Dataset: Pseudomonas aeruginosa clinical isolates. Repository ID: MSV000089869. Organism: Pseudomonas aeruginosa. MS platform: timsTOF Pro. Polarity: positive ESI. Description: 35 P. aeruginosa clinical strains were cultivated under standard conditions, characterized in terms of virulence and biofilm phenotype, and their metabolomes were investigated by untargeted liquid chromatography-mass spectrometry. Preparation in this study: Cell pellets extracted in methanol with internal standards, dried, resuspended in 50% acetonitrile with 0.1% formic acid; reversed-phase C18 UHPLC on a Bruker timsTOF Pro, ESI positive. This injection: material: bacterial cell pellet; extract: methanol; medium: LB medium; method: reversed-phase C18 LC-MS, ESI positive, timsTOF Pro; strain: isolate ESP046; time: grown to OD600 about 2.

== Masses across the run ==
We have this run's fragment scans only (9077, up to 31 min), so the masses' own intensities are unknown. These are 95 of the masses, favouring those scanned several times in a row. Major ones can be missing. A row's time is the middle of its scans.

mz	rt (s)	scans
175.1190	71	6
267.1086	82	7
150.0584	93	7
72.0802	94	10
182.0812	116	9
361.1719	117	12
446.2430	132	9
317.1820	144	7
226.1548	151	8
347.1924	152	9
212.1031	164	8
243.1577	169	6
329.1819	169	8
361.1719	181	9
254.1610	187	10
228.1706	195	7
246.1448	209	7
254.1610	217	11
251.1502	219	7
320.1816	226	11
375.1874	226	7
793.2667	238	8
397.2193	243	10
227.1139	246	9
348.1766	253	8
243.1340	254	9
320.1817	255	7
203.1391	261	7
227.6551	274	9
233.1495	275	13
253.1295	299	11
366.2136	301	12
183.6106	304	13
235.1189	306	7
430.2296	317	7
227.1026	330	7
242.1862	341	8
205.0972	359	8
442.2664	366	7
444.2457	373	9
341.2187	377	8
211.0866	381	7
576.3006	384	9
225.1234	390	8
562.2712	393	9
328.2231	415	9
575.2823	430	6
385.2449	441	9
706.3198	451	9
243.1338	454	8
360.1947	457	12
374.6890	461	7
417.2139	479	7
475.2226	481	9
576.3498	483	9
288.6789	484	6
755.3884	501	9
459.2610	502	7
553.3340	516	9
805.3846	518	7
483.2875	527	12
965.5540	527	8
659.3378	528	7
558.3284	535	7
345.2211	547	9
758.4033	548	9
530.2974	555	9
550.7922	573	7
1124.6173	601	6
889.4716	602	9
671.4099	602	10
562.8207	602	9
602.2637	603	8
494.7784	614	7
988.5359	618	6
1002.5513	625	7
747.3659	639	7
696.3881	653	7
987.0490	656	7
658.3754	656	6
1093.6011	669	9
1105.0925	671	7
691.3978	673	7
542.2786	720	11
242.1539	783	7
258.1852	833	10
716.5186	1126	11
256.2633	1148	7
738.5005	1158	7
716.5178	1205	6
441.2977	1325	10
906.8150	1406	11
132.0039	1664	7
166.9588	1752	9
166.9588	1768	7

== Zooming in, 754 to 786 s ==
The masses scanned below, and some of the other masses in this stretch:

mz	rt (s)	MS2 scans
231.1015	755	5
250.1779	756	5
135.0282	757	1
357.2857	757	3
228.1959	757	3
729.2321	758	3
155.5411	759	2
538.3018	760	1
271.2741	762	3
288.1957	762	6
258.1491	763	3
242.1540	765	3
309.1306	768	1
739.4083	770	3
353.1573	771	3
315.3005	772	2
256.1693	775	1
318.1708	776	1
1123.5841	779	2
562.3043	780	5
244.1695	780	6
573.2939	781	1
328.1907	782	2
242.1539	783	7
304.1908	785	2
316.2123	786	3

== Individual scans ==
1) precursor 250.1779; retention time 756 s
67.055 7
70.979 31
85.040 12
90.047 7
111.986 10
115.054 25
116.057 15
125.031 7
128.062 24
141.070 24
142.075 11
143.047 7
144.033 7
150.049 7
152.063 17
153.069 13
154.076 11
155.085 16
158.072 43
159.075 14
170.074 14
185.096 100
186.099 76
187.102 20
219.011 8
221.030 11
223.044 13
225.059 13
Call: Composition C13H25NNaO2+; not identified further. This ion alone may not settle the call. Much of the strong signal is not assigned to this ion.

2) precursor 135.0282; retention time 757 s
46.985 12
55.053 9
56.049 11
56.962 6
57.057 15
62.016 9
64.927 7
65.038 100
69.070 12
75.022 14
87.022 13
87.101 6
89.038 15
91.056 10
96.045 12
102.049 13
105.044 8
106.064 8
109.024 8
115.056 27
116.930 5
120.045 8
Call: By mass alone: 96.045 C5H6NO+, 65.038 C5H5+, 56.049 C3H6N+.

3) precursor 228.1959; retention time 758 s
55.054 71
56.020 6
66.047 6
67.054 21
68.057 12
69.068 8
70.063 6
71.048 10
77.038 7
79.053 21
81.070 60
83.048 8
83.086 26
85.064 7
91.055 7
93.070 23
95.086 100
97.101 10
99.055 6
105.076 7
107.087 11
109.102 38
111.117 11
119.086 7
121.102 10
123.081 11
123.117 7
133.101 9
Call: Composition C13H26NO2+; not identified further. Estimated probability 0.98.
Annotated peaks:
- 133.101 C10H13+
- 123.117 C9H15+
- 123.081 C8H11O+
- 121.102 C9H13+
- 119.086 C9H11+
- 111.117 C8H15+
- 109.102 C8H13+
- 97.101 C7H13+
- 95.086 C7H11+
- 93.070 C7H9+
- 91.055 C7H7+
- 85.064 C5H9O+
- 83.086 C6H11+
- 83.048 C5H7O+
- 81.070 C6H9+
- 77.038 C6H5+
- 67.054 C5H7+
- 55.054 C4H7+

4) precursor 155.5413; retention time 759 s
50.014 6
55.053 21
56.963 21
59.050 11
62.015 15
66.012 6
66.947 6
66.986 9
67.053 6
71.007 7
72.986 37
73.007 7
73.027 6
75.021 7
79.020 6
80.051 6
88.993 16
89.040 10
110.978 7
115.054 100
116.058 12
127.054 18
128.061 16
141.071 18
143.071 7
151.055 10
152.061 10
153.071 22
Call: No annotation.

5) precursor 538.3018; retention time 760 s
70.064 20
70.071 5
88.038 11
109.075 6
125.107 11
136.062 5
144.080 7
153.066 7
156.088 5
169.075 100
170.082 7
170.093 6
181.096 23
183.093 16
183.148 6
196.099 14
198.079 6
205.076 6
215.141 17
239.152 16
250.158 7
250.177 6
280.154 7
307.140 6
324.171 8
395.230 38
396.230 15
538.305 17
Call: By mass alone: 170.082 C8H12NO3+, 153.066 C7H9N2O2+, 136.062 C5H6N5+, 125.107 C7H13N2+.

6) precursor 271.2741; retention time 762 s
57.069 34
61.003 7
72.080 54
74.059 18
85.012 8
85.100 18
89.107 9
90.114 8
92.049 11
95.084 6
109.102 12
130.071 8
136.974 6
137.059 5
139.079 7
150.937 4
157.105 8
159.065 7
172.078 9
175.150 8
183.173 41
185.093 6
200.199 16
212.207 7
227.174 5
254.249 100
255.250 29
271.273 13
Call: Ion formula probably C16H35N2O+. A better scan would help confirm this.

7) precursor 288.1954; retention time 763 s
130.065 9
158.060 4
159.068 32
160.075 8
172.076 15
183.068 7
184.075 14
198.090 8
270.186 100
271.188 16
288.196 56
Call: Composition C18H26NO2+; not identified further. Estimated probability 1.00.
Annotated peaks:
- 288.196 C18H26NO2+ precursor
- 270.186 C18H24NO+
- 172.076 C11H10NO+
- 160.075 C10H10NO+
- 159.068 C10H9NO+•
- 158.060 C10H8NO+
- 130.065 C9H8N+

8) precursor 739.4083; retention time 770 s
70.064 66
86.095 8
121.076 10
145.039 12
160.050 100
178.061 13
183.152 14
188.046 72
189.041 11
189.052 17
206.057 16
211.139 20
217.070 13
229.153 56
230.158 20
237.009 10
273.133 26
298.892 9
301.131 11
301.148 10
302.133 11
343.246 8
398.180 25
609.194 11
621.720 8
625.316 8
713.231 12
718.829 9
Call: By mass alone: 160.050 C8H6N3O+, 121.076 C7H9N2+.

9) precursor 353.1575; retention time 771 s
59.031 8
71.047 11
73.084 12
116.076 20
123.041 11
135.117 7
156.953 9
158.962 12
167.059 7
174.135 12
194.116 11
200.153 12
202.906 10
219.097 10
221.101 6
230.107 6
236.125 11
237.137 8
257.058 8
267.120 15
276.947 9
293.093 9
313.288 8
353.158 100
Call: Ion formula probably C16H26NaO7+. This ion alone may not settle the call.

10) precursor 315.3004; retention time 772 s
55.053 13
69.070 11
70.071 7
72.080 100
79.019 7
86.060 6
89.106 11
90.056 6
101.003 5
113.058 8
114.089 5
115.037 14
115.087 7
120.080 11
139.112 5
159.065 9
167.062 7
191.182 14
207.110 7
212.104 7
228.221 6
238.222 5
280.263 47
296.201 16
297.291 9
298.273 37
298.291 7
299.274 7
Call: C18H39N2O2+; most likely C18H38N2O2 as [M+H]+. No structure assigned. Estimated probability 0.98.
Annotated peaks:
- 297.291 C18H37N2O+
- 280.263 C18H34NO+
- 139.112 C9H15O+
- 120.080 C8H10N+
- 115.087 C5H11N2O+
- 89.106 C4H13N2+
- 86.060 C4H8NO+
- 72.080 C4H10N+
- 69.070 C5H9+
- 55.053 C4H7+
Structure candidates for C18H38N2O2 [M+H]+, most likely first:
- CCCCCCCCCCCC(O)CC(=O)NCCCCN (in silico): 0.14
- not listed: 0.86

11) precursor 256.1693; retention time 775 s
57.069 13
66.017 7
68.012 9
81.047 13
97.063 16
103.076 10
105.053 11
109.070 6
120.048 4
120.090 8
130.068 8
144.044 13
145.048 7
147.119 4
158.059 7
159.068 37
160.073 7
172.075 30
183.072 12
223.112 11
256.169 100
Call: Composition C17H22NO+; not identified further.

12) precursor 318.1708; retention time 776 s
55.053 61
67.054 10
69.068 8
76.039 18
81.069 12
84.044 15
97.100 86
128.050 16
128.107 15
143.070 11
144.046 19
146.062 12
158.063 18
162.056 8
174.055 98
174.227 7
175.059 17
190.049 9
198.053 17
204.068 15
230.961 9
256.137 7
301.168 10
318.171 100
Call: By mass alone: 128.107 C7H14NO+, 81.069 C6H9+, 76.039 C2H6NO2+, 67.054 C5H7+.

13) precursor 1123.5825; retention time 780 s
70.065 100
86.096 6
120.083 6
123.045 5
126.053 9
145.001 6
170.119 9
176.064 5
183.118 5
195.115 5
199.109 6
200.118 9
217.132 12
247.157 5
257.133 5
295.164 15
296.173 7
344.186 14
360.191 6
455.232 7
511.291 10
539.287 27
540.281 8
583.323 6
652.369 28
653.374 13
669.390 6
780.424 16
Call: By mass alone: 86.096 C5H12N+, 70.065 C4H8N+.

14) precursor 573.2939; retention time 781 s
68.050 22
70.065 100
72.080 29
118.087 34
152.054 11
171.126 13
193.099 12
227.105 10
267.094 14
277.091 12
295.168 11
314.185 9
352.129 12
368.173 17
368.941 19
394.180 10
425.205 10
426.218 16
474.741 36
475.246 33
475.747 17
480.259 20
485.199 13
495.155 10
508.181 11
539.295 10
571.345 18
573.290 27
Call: By mass alone: 118.087 C5H12NO2+, 72.080 C4H10N+, 70.065 C4H8N+.

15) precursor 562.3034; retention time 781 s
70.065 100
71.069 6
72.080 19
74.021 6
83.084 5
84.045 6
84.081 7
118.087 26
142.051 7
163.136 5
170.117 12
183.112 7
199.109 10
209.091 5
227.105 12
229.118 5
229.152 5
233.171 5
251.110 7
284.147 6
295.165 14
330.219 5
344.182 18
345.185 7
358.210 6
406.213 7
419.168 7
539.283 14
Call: By mass alone: 118.087 C5H12NO2+, 84.081 C5H10N+, 70.065 C4H8N+.

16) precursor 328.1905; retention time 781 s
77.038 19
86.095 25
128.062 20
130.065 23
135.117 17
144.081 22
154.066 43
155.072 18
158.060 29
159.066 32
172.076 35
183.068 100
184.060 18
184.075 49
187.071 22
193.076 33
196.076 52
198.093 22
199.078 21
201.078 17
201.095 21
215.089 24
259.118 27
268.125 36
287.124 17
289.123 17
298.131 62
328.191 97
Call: By mass alone: 144.081 C10H10N+, 135.117 C10H15+, 130.065 C9H8N+.

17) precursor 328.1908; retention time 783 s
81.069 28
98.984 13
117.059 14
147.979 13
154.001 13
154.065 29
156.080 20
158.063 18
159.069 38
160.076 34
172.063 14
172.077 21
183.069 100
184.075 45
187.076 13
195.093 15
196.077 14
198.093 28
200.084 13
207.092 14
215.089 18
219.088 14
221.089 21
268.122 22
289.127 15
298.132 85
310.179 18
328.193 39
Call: By mass alone: 81.069 C6H9+.

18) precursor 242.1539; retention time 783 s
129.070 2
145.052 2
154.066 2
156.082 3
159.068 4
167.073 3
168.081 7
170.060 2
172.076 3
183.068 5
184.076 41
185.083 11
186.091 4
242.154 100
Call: Tentative formulas, best first: C16H20NO+ 0.83. The first would be C16H19NO as [M+H]+. Under C16H20NO+: fragments: 186.091 C12H12NO+, 184.076 C12H10NO+, 172.076 C11H10NO+, 168.081 C12H10N+, 156.082 C11H10N+, 154.066 C11H8N+, 129.070 C10H9+.

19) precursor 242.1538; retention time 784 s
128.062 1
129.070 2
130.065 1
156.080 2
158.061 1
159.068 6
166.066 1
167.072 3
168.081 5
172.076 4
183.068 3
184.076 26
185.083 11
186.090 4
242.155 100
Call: Mass differences fit C4H8 to 186.090. Tentative formulas, best first: C16H20NO+ 0.84. The first would be C16H19NO as [M+H]+. Under C16H20NO+: fragment formulas: 184.076 C12H10NO+, 172.076 C11H10NO+, 168.081 C12H10N+, 156.080 C11H10N+, 130.065 C9H8N+, 129.070 C10H9+.

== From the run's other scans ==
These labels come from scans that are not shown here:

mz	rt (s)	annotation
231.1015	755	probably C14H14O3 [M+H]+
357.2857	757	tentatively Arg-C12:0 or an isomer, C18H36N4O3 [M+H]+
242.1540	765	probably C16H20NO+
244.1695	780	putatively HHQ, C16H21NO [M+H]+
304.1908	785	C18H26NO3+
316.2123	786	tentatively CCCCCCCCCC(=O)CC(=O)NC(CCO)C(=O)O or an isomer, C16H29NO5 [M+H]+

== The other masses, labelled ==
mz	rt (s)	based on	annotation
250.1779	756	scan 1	probably C13H25NNaO2+ (the spectrum may be mixed)
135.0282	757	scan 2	unlabelled
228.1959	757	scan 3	C13H26NO2+
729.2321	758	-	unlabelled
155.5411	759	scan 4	unlabelled
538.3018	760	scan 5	unlabelled
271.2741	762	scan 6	tentatively C16H35N2O+
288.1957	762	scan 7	C18H26NO2+
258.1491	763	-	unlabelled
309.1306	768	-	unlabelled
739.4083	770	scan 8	unlabelled
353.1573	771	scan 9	tentatively C16H26NaO7+
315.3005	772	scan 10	probably C18H38N2O2 [M+H]+
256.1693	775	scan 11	probably C17H22NO+
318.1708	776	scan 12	unlabelled
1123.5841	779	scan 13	unlabelled
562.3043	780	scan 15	unlabelled
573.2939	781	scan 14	unlabelled
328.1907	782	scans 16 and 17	unlabelled
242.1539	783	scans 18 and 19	unlabelled